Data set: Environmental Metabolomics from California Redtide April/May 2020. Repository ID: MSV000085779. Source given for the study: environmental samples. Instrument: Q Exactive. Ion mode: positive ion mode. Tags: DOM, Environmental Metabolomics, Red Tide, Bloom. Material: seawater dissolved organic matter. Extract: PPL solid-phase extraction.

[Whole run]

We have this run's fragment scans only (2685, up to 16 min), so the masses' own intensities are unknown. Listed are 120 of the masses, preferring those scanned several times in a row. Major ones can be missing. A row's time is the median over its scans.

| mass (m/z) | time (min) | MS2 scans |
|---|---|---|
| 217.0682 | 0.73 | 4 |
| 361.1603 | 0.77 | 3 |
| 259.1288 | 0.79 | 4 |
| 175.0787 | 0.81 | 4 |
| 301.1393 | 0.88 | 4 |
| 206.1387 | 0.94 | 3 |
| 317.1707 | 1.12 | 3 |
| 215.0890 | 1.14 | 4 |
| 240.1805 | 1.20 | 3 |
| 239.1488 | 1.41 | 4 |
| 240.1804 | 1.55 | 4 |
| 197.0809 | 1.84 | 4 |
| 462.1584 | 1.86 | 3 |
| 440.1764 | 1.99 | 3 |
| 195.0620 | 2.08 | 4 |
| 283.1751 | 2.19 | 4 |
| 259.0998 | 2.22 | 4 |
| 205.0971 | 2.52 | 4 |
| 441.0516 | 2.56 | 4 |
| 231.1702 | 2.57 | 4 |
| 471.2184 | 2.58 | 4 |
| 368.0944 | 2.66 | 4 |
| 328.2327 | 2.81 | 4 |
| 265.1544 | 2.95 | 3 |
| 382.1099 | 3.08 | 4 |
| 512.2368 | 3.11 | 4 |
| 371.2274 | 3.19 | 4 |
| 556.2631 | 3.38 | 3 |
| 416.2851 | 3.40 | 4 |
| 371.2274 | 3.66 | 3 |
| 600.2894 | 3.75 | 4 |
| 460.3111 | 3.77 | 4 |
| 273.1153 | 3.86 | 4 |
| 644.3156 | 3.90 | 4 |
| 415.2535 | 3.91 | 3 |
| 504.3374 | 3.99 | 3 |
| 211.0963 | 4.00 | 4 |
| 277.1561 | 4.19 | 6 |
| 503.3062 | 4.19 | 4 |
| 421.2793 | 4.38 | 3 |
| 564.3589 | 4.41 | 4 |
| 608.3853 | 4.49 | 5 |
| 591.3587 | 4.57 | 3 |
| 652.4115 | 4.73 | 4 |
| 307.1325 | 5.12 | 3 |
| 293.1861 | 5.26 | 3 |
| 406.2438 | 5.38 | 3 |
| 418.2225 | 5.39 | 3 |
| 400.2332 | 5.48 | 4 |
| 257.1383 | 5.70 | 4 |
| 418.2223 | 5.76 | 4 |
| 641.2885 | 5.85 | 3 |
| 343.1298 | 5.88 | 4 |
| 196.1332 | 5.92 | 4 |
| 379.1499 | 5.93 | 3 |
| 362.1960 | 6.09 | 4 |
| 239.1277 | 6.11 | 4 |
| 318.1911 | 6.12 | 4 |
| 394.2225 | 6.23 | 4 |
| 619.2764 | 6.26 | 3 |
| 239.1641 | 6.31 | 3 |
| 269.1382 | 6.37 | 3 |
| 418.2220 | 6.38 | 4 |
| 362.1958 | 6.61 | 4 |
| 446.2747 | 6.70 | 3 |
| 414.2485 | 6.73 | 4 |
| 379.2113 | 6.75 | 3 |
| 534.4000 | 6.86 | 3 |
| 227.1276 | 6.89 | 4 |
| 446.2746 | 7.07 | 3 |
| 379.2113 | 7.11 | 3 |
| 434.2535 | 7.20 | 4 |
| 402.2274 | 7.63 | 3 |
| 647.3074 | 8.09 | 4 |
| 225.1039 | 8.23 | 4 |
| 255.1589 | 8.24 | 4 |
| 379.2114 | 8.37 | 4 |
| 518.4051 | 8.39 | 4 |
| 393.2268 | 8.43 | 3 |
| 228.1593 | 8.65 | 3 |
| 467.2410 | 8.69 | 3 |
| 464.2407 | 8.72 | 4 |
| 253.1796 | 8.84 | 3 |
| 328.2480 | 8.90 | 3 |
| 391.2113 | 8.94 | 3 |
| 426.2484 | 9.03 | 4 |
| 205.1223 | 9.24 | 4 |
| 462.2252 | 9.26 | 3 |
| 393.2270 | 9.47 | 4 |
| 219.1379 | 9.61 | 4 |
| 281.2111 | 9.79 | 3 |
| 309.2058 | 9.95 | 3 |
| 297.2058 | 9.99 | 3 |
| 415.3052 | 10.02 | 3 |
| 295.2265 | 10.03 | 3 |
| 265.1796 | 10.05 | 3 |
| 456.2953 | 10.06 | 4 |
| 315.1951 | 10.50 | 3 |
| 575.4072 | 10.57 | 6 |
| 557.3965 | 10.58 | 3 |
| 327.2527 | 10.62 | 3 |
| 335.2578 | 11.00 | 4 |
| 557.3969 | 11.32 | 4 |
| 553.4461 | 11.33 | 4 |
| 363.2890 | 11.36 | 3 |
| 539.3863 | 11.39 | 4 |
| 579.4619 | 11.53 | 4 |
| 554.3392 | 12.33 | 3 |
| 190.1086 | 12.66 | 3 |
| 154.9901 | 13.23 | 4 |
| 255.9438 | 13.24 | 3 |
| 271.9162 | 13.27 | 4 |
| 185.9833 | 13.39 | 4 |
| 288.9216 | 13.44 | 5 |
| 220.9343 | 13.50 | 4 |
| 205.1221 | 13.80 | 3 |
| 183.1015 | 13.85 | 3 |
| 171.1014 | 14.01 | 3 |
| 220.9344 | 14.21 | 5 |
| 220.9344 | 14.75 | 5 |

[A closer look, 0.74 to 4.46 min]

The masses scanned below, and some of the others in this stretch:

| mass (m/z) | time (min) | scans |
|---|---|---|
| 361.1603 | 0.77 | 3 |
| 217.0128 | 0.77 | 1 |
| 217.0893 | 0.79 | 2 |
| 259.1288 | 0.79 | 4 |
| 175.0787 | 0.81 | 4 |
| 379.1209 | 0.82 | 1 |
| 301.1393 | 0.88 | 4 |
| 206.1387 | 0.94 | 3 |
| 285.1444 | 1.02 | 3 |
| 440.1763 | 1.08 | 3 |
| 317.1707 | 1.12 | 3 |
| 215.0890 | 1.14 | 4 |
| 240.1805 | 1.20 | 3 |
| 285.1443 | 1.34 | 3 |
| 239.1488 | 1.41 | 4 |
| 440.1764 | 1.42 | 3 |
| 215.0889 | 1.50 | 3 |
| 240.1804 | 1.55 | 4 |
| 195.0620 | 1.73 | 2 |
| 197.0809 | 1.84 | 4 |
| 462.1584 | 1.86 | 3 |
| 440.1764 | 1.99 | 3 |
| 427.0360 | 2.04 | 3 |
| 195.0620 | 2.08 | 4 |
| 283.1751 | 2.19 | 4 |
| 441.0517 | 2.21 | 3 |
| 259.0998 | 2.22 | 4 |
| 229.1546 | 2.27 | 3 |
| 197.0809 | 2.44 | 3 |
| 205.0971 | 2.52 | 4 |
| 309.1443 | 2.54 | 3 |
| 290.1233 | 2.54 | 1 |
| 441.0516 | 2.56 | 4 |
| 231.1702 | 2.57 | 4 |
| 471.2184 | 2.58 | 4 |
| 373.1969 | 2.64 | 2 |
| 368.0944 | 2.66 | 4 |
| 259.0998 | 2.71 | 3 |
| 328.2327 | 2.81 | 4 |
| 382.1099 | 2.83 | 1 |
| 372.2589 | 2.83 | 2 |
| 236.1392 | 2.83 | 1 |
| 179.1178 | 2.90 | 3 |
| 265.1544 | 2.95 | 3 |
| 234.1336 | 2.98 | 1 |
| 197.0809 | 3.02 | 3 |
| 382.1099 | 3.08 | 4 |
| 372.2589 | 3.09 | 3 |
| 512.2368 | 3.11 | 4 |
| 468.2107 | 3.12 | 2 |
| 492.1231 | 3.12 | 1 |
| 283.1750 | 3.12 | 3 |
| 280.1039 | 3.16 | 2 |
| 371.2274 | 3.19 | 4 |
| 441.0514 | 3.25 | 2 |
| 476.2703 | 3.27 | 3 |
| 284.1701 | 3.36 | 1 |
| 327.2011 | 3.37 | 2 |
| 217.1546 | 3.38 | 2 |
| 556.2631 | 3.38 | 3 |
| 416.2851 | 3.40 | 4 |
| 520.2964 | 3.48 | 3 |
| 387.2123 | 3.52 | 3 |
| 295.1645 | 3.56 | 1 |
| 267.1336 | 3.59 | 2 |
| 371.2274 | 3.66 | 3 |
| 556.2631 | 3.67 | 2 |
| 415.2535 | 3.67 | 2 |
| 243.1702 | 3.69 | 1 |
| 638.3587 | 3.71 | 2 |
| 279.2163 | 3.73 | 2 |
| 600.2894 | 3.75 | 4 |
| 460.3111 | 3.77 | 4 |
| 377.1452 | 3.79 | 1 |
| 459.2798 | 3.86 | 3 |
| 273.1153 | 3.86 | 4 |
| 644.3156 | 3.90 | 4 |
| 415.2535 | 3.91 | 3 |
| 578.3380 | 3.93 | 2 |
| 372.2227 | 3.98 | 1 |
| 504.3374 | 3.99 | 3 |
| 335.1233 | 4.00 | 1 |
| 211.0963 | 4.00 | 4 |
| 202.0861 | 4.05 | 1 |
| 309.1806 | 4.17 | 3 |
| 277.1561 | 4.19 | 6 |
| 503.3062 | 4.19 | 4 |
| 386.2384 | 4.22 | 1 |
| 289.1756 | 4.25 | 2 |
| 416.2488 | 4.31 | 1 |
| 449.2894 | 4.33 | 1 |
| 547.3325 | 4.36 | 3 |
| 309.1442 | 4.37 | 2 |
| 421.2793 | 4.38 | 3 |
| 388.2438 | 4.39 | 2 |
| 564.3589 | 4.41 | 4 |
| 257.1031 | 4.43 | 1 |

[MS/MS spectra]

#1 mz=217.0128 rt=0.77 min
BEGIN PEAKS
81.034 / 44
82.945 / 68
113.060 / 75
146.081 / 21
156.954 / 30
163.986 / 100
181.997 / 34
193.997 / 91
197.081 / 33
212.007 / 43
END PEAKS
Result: By mass alone: 81.034 C5H5O+.

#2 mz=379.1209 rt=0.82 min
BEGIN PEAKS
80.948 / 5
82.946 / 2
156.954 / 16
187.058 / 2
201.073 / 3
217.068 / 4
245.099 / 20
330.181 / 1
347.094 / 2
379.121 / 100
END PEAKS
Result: Likely formula C13H24O11 ([M+Na]+, ion C13H24NaO11+).
Chance of each structure for C13H24O11 [M+Na]+: COC1OC(C(O)C2OC(CO)C(O)C(O)C2O)C(O)C(O)C1O: 0.05 | COC1(CO)OC(COC2(CO)OC(CO)C(O)C2O)C(O)C1O: 0.03 | COC1OC(CO)C(O)C(OC2OC(CO)C(O)C(O)C2O)C1O: 0.03 | none of these: 0.89
Annotated peaks: 187.058: C6H12NaO5+ (C7H12O6 lost) | 201.073: C7H14NaO5+ (C6H10O6 lost) | 217.068: C7H14NaO6+ (C6H10O5 lost) | 245.099: C9H18NaO6+ (C4H6O5 lost) | 379.121: precursor

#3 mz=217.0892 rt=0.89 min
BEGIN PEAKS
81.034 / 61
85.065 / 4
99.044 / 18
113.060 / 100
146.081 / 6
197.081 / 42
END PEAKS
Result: By mass alone: 113.060 C6H9O2+, 99.044 C5H7O2+, 81.034 C5H5O+.

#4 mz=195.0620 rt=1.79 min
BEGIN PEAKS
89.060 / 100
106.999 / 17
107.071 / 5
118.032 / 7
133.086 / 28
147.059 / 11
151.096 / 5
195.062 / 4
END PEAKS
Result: Ion formula probably C6H15N2OS2+. A better scan would help confirm this. Much of the strong signal is not assigned to this ion.

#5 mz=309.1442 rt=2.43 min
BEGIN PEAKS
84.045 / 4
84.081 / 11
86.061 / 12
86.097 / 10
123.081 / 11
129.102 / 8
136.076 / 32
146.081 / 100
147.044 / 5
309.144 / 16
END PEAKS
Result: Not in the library, but it fragments like tyrosyl-proline (NC(Cc1ccc(O)cc1)C(=O)N1CCCC1C(=O)O) offset by +30.0106 = +CH2O. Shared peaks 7, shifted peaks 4. So [M+H]+ of C15H20N2O5. The link is tentative.
Annotated peaks: 84.045: C4H6NO+ | 84.081: C5H10N+ | 86.097: C5H12N+ | 136.076: C8H10NO+ (C7H11NO4 lost) | 146.081: C6H12NO3+ (C9H9NO2 lost) | 147.044: C9H7O2+ (C6H14N2O3 lost) | 309.144: precursor

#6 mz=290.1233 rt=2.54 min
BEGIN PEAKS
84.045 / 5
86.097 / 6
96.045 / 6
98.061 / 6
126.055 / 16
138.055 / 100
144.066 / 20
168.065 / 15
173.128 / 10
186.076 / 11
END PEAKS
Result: Ion formula C12H20NO7+; adduct and structure open.
Annotated peaks: 84.045: C4H6NO+ | 86.097: C5H12N+ | 96.045: C5H6NO+ (C7H14O6 lost) | 98.061: C5H8NO+ (C7H12O6 lost) | 126.055: C6H8NO2+ (C6H12O5 lost) | 138.055: C7H8NO2+ (C5H12O5 lost) | 144.066: C6H10NO3+ (C6H10O4 lost) | 168.065: C8H10NO3+ (C4H10O4 lost) | 186.076: C8H12NO4+ (C4H8O3 lost)

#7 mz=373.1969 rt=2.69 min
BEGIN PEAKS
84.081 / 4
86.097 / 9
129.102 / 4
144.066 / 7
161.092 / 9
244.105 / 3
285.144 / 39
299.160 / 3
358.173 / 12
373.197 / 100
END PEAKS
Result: Likely formula C17H28N2O7 ([M+H]+, ion C17H29N2O7+). Class: Carboxylic acids and derivatives.
Annotated peaks: 84.081: C5H10N+ | 86.097: C5H12N+ | 129.102: C6H13N2O+ | 144.066: C6H10NO3+ | 161.092: C6H13N2O3+ | 285.144: C13H21N2O5+ (C4H8O2 lost) | 299.160: C14H23N2O5+ (C3H6O2 lost) | 358.173: C16H26N2O7+• | 373.197: precursor

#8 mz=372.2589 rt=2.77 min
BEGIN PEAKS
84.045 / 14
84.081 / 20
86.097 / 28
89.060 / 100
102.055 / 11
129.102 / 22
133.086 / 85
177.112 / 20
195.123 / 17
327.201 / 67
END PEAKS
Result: Ion formula probably C16H38NO8+. Class: Organooxygen compounds.
Annotated peaks: 89.060: C4H9O2+ | 177.112: C8H17O4+ | 195.123: C8H19O5+ (C8H19NO3 lost) | 327.201: C14H31O8+ (C2H7N lost)

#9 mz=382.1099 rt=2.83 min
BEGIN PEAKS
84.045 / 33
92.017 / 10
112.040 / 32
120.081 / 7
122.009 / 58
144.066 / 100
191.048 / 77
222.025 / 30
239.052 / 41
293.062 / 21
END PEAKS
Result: Likely formula C13H23N3O6S2 ([M+H]+, ion C13H24N3O6S2+).
Annotated peaks: 84.045: C4H6NO+ | 92.017: C2H6NOS+ | 112.040: C5H6NO2+ | 120.081: C8H10N+ | 144.066: C6H10NO3+ | 191.048: C6H11N2O3S+ (C7H13NO3S lost) | 222.025: C7H12NO3S2+ (C6H12N2O3 lost) | 239.052: C7H15N2O3S2+ (C6H9NO3 lost) | 293.062: C10H17N2O4S2+ (C3H7NO2 lost)

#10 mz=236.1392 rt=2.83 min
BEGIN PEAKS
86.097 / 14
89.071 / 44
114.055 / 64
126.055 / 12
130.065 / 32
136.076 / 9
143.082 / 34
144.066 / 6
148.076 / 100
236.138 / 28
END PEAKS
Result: Ion formula C12H18N3O2+; adduct and structure open.
Annotated peaks: 86.097: C5H12N+ (C7H6N2O2 lost) | 89.071: C3H9N2O+ (C9H9NO lost) | 114.055: C5H8NO2+ (C7H10N2 lost) | 126.055: C6H8NO2+ (C6H10N2 lost) | 130.065: C9H8N+ (C3H10N2O2 lost) | 136.076: C8H10NO+ (C4H8N2O lost) | 143.082: C6H11N2O2+ (C6H7N lost) | 148.076: C9H10NO+ (C3H8N2O lost) | 236.138: precursor

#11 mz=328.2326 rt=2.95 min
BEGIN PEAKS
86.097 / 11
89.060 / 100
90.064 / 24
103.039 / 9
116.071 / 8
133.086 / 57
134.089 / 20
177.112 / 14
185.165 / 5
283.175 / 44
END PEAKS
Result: Likely formula C14H30O7 ([M+NH4]+, ion C14H34NO7+).
Chance of each structure for C14H30O7 [M+NH4]+: CCOCCOCCOCCOCCOCCOCCO: 0.48 | CCC(O)COCCOCCOCCOCCOCCO: 0.03 | none of these: 0.49
Annotated peaks: 89.060: C4H9O2+ | 103.039: C4H7O3+ | 177.112: C8H17O4+ | 283.175: C12H27O7+ (C2H7N lost)

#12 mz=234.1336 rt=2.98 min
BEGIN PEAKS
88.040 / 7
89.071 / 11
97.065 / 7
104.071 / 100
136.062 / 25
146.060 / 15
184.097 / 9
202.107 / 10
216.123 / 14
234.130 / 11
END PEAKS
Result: Tentatively Methyl pantothenate, COC(=O)CCNC(=O)C(O)C(C)(C)CO or a related isomer (C10H19NO5, [M+H]+). Class: Carboxylic acids and derivatives.
Chance of each structure for C10H19NO5 [M+H]+: Methyl pantothenate, COC(=O)CCNC(=O)C(O)C(C)(C)CO: 0.43 | none of these: 0.57
Annotated peaks: 88.040: C3H6NO2+ (C7H14O3 lost) | 97.065: C6H9O+ (C4H11NO4 lost) | 104.071: C4H10NO2+ (C6H10O3 lost) | 146.060: C9H8NO+ | 184.097: C9H14NO3+ | 202.107: C9H16NO4+ (CH4O lost) | 216.123: C10H18NO4+ (H2O lost)

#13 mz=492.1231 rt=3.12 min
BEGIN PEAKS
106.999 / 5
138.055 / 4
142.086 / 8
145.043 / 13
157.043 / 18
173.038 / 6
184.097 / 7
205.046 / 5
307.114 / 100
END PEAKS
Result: By mass alone: 142.086 C7H12NO2+. Tentative formulas, best first: C20H27N3NaO6S2+, score 0.14.

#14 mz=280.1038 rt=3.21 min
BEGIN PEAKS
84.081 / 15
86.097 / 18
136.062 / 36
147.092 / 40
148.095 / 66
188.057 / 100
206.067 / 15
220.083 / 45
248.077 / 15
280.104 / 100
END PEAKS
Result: Likely formula C11H13N5O4 ([M+H]+, ion C11H14N5O4+). Class: Carboxylic acids and derivatives.
Chance of each structure for C11H13N5O4 [M+H]+: COC(=O)CC(Nc1ncnc2nc[nH]c12)C(=O)OC (in silico): 0.17 | none of these: 0.83
Annotated peaks: 84.081: C5H10N+ (C6H4N4O4 lost) | 136.062: C5H6N5+ (C6H8O4 lost) | 147.092: C9H11N2+ (C2H3N3O4 lost) | 188.057: C8H6N5O+ (C3H8O3 lost) | 206.067: C8H8N5O2+ (C3H6O2 lost) | 220.083: C9H10N5O2+ (C2H4O2 lost) | 248.077: C10H10N5O3+ (CH4O lost) | 280.104: precursor

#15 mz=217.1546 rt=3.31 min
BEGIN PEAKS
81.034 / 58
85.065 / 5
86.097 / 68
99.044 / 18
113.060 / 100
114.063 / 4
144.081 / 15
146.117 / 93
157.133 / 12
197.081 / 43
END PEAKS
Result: Likely formula C10H20N2O3 ([M+H]+, ion C10H21N2O3+). Class: Carboxylic acids and derivatives.
Annotated peaks: 81.034: C5H5O+ | 85.065: C5H9O+ (C5H12N2O2 lost) | 86.097: C5H12N+ (C5H9NO3 lost) | 99.044: C5H7O2+ (C5H14N2O lost) | 113.060: C6H9O2+ (C4H12N2O lost) | 146.117: C7H16NO2+ (C3H5NO lost) | 157.133: C8H17N2O+ (C2H4O2 lost)

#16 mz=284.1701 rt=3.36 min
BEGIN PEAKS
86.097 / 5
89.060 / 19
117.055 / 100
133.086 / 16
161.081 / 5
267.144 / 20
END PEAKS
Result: Ion formula C11H26NO7+; adduct and structure open. Class: Carboxylic acids and derivatives.
Annotated peaks: 89.060: C4H9O2+ (C7H17NO5 lost) | 117.055: C5H9O3+ | 267.144: C11H23O7+ (NH3 lost)

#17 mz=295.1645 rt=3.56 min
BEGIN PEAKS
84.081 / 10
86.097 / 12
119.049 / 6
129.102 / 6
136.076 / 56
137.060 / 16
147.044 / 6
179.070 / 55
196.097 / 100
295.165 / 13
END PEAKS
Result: Likely formula C15H22N2O4 ([M+H]+, ion C15H23N2O4+). Class: Carboxylic acids and derivatives.
Chance of each structure for C15H22N2O4 [M+H]+: COC(=O)C(Cc1ccc(O)cc1)NC(=O)C(N)C(C)C: 0.18 | none of these: 0.82
Annotated peaks: 84.081: C5H10N+ | 86.097: C5H12N+ | 119.049: C8H7O+ (C7H16N2O3 lost) | 129.102: C6H13N2O+ (C9H10O3 lost) | 136.076: C8H10NO+ (C7H13NO3 lost) | 137.060: C8H9O2+ (C7H14N2O2 lost) | 147.044: C9H7O2+ (C6H16N2O2 lost) | 179.070: C10H11O3+ (C5H12N2O lost) | 196.097: C10H14NO3+ (C5H9NO lost) | 295.165: precursor

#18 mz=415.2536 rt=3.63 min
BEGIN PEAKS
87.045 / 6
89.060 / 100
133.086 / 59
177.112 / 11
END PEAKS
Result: Level 3: C18H38O10 | [M+H]+ | Nonaethylene glycol or isomer | OCCOCCOCCOCCOCCOCCOCCOCCOCCO.
Annotated peaks: 87.045: C4H7O2+ | 89.060: C4H9O2+ | 177.112: C8H17O4+

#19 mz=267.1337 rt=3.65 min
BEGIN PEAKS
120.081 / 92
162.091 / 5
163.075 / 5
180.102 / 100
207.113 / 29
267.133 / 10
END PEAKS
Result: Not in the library, but it fragments like 3-hydroxypentanoyl phenylalanine (CCC(O)CC(=O)NC(Cc1ccccc1)C(=O)O) offset by +0.9952 = +N -CH. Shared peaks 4, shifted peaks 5. Formula C13H18N2O4, [M+H]+. The link is tentative.
Annotated peaks: 120.081: C8H10N+ (C5H9NO4 lost) | 163.075: C10H11O2+ (C3H8N2O2 lost) | 180.102: C10H14NO2+ (C3H5NO2 lost) | 207.113: C11H15N2O2+ (C2H4O2 lost) | 267.133: precursor

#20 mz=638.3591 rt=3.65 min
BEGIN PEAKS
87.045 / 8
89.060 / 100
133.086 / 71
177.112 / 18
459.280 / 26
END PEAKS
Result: Likely formula C26H52O16 ([M+NH4]+, ion C26H56NO16+).
Chance of each structure for C26H52O16 [M+NH4]+: OCCOCCOCCOCCOCCOCCOCCOCCOCCOCCOC1OC(CO)C(O)C(O)C1O (in silico): 0.18 | OCCOCCOCCOCCOCCOCCOCCOCCOCCOCCOCC1OC(O)C(O)C(O)C1O: 0.04 | none of these: 0.78
Annotated peaks: 87.045: C4H7O2+ | 89.060: C4H9O2+ | 177.112: C8H17O4+ | 459.280: C20H43O11+ (C6H13NO5 lost)

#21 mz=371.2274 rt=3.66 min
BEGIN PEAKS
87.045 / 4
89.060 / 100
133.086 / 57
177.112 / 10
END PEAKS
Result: Ion formula C16H35O9+; adduct and structure open. Class: Organooxygen compounds. May be an in-source fragment.
Annotated peaks: 87.045: C4H7O2+ | 89.060: C4H9O2+ | 177.112: C8H17O4+ (C8H18O5 lost)

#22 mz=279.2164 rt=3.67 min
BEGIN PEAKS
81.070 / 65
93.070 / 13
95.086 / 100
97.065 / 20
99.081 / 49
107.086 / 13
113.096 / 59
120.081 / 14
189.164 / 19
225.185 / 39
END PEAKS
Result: Ion C14H31O5+; neutral C14H30O5, RDBE 0; structure open.
Annotated peaks: 81.070: C6H9+ | 93.070: C7H9+ | 95.086: C7H11+ | 97.065: C6H9O+ | 99.081: C6H11O+ | 107.086: C8H11+ | 113.096: C7H13O+ | 189.164: C14H21+ | 225.185: C14H25O2+ (3 H2O lost)

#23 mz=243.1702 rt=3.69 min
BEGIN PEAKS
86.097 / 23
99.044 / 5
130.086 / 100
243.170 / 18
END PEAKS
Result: Likely formula C12H22N2O3 ([M+H]+, ion C12H23N2O3+). Class: Carboxylic acids and derivatives.
Annotated peaks: 86.097: C5H12N+ (C7H11NO3 lost) | 99.044: C5H7O2+ (C7H16N2O lost) | 130.086: C6H12NO2+ (C6H11NO lost) | 243.170: precursor

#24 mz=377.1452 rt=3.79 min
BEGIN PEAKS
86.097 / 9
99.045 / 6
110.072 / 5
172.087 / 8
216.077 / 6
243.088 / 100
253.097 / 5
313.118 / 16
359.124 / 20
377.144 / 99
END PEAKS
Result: By mass alone: 172.087 C10H10N3+, 110.072 C5H8N3+, 99.045 C5H7O2+, 86.097 C5H12N+. Tentative formulas, best first: C17H21N4O6+, score 0.37. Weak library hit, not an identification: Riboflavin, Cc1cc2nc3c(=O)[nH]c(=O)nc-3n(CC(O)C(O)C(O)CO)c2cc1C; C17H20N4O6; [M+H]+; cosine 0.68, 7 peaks.

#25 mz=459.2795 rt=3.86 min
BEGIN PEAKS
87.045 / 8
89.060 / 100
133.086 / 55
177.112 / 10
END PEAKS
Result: Ion formula C20H43O11+; adduct and structure open. Class: Organooxygen compounds.
Annotated peaks: 87.045: C4H7O2+ | 89.060: C4H9O2+ | 177.112: C8H17O4+

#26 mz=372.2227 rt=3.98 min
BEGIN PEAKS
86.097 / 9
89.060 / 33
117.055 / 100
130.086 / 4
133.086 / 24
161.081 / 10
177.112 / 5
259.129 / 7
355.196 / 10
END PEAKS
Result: Ion formula C15H34NO9+; adduct and structure open. Class: Carboxylic acids and derivatives.
Annotated peaks: 89.060: C4H9O2+ | 117.055: C5H9O3+ | 161.081: C7H13O4+ | 177.112: C8H17O4+ (C7H17NO5 lost) | 355.196: C15H31O9+ (NH3 lost)

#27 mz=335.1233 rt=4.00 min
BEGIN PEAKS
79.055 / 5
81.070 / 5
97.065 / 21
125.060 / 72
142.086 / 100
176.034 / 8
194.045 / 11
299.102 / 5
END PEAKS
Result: Ion formula probably C16H19N2O6+.
Annotated peaks: 79.055: C6H7+ | 81.070: C6H9+ | 97.065: C6H9O+ | 125.060: C7H9O2+ | 142.086: C7H12NO2+ (C9H7NO4 lost) | 176.034: C9H6NO3+ (C7H13NO3 lost) | 194.045: C9H8NO4+ (C7H11NO2 lost) | 299.102: C16H15N2O4+ (2 H2O lost)

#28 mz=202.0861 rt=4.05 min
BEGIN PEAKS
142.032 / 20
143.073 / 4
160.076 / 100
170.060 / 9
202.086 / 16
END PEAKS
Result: Ion formula C12H12NO2+; adduct and structure open.
Annotated peaks: 160.076: C10H10NO+ (C2H2O lost) | 170.060: C11H8NO+ (CH4O lost) | 202.086: precursor

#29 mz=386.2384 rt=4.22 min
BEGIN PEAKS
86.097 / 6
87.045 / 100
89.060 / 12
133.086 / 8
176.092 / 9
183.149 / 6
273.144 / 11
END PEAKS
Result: Likely formula C16H32O9 ([M+NH4]+, ion C16H36NO9+).
Chance of each structure for C16H32O9 [M+NH4]+: CC(=O)OCCOCCOCCOCCOCCOCCOCCO (in silico): 0.07 | COC(=O)CCOCCOCCOCCOCCOCCOCCO: 0.03 | none of these: 0.90
Annotated peaks: 87.045: C4H7O2+ | 89.060: C4H9O2+ | 176.092: C7H14NO4+

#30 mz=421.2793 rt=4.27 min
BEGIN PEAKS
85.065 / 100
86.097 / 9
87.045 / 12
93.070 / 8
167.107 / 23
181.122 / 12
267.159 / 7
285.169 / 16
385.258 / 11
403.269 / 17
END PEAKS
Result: Level 4: C21H40O8 | [M+H]+.
Annotated peaks: 85.065: C5H9O+ | 87.045: C4H7O2+ | 93.070: C7H9+ | 167.107: C10H15O2+ | 181.122: C11H17O2+ | 385.258: C21H37O6+ (2 H2O lost) | 403.269: C21H39O7+ (H2O lost)

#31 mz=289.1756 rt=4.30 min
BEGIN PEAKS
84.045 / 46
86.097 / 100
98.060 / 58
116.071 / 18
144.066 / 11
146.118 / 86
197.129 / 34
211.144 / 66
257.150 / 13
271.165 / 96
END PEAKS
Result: Likely formula C13H24N2O5 ([M+H]+, ion C13H25N2O5+). Class: Carboxylic acids and derivatives.
Chance of each structure for C13H24N2O5 [M+H]+: COC(=O)CCC(N)C(=O)NC(CC(C)C)C(=O)OC (in silico): 0.13 | none of these: 0.87
Annotated peaks: 84.045: C4H6NO+ | 86.097: C5H12N+ | 98.060: C5H8NO+ (C8H17NO4 lost) | 116.071: C5H10NO2+ (C8H15NO3 lost) | 144.066: C6H10NO3+ (C7H15NO2 lost) | 146.118: C7H16NO2+ (C6H9NO3 lost) | 197.129: C10H17N2O2+ (C3H8O3 lost) | 211.144: C11H19N2O2+ (C2H6O3 lost) | 257.150: C12H21N2O4+ (CH4O lost) | 271.165: C13H23N2O4+ (H2O lost)

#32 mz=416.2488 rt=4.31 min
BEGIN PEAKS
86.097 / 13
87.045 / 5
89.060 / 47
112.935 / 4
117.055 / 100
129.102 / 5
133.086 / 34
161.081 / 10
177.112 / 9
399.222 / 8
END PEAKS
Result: Likely formula C17H34O10 ([M+NH4]+, ion C17H38NO10+). Class: Carboxylic acids and derivatives.
Chance of each structure for C17H34O10 [M+NH4]+: COC(=O)COCCOCCOCCOCCOCCOCCOCCO: 0.43 | O=C(O)CCOCCOCCOCCOCCOCCOCCOCCO: 0.04 | none of these: 0.53
Annotated peaks: 87.045: C4H7O2+ | 89.060: C4H9O2+ | 117.055: C5H9O3+ | 161.081: C7H13O4+ | 177.112: C8H17O4+ | 399.222: C17H35O10+ (NH3 lost)

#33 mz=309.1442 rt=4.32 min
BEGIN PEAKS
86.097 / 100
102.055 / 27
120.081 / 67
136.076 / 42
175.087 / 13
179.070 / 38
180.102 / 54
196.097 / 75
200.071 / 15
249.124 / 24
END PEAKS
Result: Likely formula C15H20N2O5 ([M+H]+, ion C15H21N2O5+). Class: Carboxylic acids and derivatives.
Chance of each structure for C15H20N2O5 [M+H]+: COC(=O)C(Cc1ccccc1)NC(=O)CCC(N)C(=O)O (in silico): 0.15 | none of these: 0.85
Annotated peaks: 86.097: C5H12N+ | 102.055: C4H8NO2+ | 120.081: C8H10N+ (C7H11NO5 lost) | 136.076: C8H10NO+ (C7H11NO4 lost) | 175.087: C10H11N2O+ (C5H10O4 lost) | 179.070: C10H11O3+ (C5H10N2O2 lost) | 180.102: C10H14NO2+ (C5H7NO3 lost) | 196.097: C10H14NO3+ (C5H7NO2 lost) | 200.071: C12H10NO2+ | 249.124: C13H17N2O3+ (C2H4O2 lost)

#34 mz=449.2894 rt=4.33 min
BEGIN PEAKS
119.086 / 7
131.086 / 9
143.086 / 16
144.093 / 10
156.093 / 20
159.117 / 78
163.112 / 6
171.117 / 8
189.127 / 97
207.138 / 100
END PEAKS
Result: Ion formula C26H41O6+; adduct and structure open.
Annotated peaks: 119.086: C9H11+ | 131.086: C10H11+ | 143.086: C11H11+ | 156.093: C12H12+• | 159.117: C12H15+ | 163.112: C11H15O+ | 171.117: C13H15+ | 189.127: C13H17O+ | 207.138: C13H19O2+

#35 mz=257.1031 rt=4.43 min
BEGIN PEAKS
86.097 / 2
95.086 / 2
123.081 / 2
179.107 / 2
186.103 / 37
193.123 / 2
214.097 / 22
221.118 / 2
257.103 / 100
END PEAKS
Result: Likely formula C13H12N4O2 ([M+H]+, ion C13H13N4O2+).
Chance of each structure for C13H12N4O2 [M+H]+: Lumiflavin, Cc1cc2nc3c(O)nc(=O)nc-3n(C)c2cc1C: 0.17 | none of these: 0.83
Annotated peaks: 186.103: C11H12N3+ (C2HNO2 lost) | 214.097: C12H12N3O+ (HNCO lost) | 257.103: precursor

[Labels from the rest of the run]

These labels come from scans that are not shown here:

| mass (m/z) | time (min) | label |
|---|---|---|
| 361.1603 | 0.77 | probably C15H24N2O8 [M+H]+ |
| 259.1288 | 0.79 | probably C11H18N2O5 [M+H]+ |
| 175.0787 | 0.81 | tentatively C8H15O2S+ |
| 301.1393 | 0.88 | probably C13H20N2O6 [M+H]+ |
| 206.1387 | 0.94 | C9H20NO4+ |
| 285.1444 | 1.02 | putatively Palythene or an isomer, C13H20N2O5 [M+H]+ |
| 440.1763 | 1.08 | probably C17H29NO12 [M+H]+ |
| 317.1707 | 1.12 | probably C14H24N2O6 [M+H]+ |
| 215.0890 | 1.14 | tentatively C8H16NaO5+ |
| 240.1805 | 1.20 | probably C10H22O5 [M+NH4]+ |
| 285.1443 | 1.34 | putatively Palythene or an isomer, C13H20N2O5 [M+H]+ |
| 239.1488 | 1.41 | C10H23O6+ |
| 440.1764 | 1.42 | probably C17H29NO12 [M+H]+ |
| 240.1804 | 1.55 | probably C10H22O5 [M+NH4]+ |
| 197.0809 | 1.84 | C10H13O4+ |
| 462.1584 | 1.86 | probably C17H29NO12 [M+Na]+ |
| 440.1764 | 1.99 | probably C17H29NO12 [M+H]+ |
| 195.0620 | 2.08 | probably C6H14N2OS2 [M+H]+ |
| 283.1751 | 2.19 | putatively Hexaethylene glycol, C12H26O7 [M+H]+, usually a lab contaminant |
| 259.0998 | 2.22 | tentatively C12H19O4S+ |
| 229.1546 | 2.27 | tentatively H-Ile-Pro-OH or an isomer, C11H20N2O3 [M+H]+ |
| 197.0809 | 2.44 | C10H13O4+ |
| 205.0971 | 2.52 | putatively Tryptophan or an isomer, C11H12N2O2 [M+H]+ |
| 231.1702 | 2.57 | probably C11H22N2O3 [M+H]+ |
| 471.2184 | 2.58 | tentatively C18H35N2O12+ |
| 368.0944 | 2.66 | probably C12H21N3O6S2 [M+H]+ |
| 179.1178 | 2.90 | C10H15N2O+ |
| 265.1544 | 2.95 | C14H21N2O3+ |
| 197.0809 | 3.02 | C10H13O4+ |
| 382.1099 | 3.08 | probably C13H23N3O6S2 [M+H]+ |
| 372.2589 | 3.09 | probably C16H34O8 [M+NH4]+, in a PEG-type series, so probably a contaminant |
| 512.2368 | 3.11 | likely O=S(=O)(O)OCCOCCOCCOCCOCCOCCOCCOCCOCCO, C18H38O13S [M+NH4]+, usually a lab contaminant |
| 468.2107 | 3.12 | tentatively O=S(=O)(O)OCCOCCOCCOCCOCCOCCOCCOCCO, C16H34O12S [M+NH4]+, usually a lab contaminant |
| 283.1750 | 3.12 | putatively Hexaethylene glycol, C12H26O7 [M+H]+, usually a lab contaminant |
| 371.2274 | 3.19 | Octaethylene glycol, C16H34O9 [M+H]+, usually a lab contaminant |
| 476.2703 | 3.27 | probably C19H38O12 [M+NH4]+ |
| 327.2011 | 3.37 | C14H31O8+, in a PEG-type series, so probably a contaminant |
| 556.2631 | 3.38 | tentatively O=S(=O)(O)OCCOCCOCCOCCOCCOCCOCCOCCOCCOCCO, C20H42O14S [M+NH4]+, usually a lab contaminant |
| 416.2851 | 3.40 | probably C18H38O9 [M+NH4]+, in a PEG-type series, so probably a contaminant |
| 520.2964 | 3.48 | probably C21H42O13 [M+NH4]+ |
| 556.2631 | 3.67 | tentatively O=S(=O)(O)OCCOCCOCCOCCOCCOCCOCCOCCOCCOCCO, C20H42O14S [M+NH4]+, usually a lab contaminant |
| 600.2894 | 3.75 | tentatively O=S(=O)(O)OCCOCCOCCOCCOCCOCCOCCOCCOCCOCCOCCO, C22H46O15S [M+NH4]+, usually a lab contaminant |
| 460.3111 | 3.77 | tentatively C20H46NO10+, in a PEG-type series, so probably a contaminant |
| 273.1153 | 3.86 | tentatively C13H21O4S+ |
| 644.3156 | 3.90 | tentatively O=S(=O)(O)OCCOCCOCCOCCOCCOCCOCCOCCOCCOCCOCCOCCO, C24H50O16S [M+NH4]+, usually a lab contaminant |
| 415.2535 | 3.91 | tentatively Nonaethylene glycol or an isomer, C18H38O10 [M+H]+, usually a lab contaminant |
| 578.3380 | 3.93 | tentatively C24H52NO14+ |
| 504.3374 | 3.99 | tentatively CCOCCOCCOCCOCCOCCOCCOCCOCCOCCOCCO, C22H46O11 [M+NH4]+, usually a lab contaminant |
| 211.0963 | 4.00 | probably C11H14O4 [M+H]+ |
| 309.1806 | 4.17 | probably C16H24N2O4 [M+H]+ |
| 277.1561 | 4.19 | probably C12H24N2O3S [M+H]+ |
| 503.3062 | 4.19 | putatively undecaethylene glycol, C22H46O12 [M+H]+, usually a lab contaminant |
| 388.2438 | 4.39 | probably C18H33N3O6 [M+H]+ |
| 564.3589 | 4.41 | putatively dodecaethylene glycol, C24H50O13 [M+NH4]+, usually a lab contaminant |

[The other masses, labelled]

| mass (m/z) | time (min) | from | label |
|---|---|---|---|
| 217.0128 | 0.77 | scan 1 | no label |
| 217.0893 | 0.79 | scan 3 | no label |
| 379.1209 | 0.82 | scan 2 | probably C13H24O11 [M+Na]+ |
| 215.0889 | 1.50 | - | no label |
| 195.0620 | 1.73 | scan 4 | tentatively C6H15N2OS2+ (the spectrum may be mixed) |
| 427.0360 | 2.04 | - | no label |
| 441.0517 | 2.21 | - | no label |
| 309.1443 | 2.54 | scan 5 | probably C15H20N2O5 [M+H]+ |
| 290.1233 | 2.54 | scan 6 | C12H20NO7+ |
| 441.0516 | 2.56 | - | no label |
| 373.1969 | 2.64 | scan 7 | probably C17H28N2O7 [M+H]+ |
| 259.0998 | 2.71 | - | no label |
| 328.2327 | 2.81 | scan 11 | probably C14H30O7 [M+NH4]+, in a PEG-type series, so probably a contaminant |
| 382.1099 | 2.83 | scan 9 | probably C13H23N3O6S2 [M+H]+ |
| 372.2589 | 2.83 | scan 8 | tentatively C16H38NO8+, in a PEG-type series, so probably a contaminant |
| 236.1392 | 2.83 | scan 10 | C12H18N3O2+ |
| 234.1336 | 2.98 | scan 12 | tentatively Methyl pantothenate or an isomer, C10H19NO5 [M+H]+ |
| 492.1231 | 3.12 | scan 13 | no label |
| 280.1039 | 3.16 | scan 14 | probably C11H13N5O4 [M+H]+ |
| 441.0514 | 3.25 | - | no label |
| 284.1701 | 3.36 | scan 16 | C11H26NO7+, in a PEG-type series, so probably a contaminant |
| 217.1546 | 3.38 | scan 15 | probably C10H20N2O3 [M+H]+ |
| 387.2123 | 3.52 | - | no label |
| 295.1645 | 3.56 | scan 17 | probably C15H22N2O4 [M+H]+ |
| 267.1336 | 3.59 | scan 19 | probably C13H18N2O4 [M+H]+ |
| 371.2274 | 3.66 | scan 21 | C16H35O9+, in a PEG-type series, so probably a contaminant |
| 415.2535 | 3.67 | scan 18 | tentatively Nonaethylene glycol or an isomer, C18H38O10 [M+H]+, usually a lab contaminant |
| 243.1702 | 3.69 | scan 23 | probably C12H22N2O3 [M+H]+ |
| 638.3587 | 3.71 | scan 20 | probably C26H52O16 [M+NH4]+ |
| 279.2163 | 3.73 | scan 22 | C14H31O5+ |
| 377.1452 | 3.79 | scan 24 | no label |
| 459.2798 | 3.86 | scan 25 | C20H43O11+, in a PEG-type series, so probably a contaminant |
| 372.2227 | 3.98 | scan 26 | C15H34NO9+, in a PEG-type series, so probably a contaminant |
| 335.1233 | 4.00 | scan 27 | tentatively C16H19N2O6+ |
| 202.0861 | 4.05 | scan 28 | C12H12NO2+ |
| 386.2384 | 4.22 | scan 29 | probably C16H32O9 [M+NH4]+, in a PEG-type series, so probably a contaminant |
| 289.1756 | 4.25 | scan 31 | probably C13H24N2O5 [M+H]+ |
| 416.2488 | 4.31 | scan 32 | probably C17H34O10 [M+NH4]+, in a PEG-type series, so probably a contaminant |
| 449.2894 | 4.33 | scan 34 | C26H41O6+ |
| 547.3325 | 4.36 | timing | probably [M+H]+ of the molecule that gives 564.3589 (putatively dodecaethylene glycol), usually a lab contaminant |
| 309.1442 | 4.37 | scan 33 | probably C15H20N2O5 [M+H]+ |
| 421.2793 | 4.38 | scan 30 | probably C21H40O8 [M+H]+ |
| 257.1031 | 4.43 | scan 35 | probably C13H12N4O2 [M+H]+ |

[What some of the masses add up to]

- At 4.41 min, 2 masses probably come from one molecule, putatively dodecaethylene glycol (C24H50O13), usually a lab contaminant: 564.3589 [M+NH4]+ and 547.3325 [M+H]+.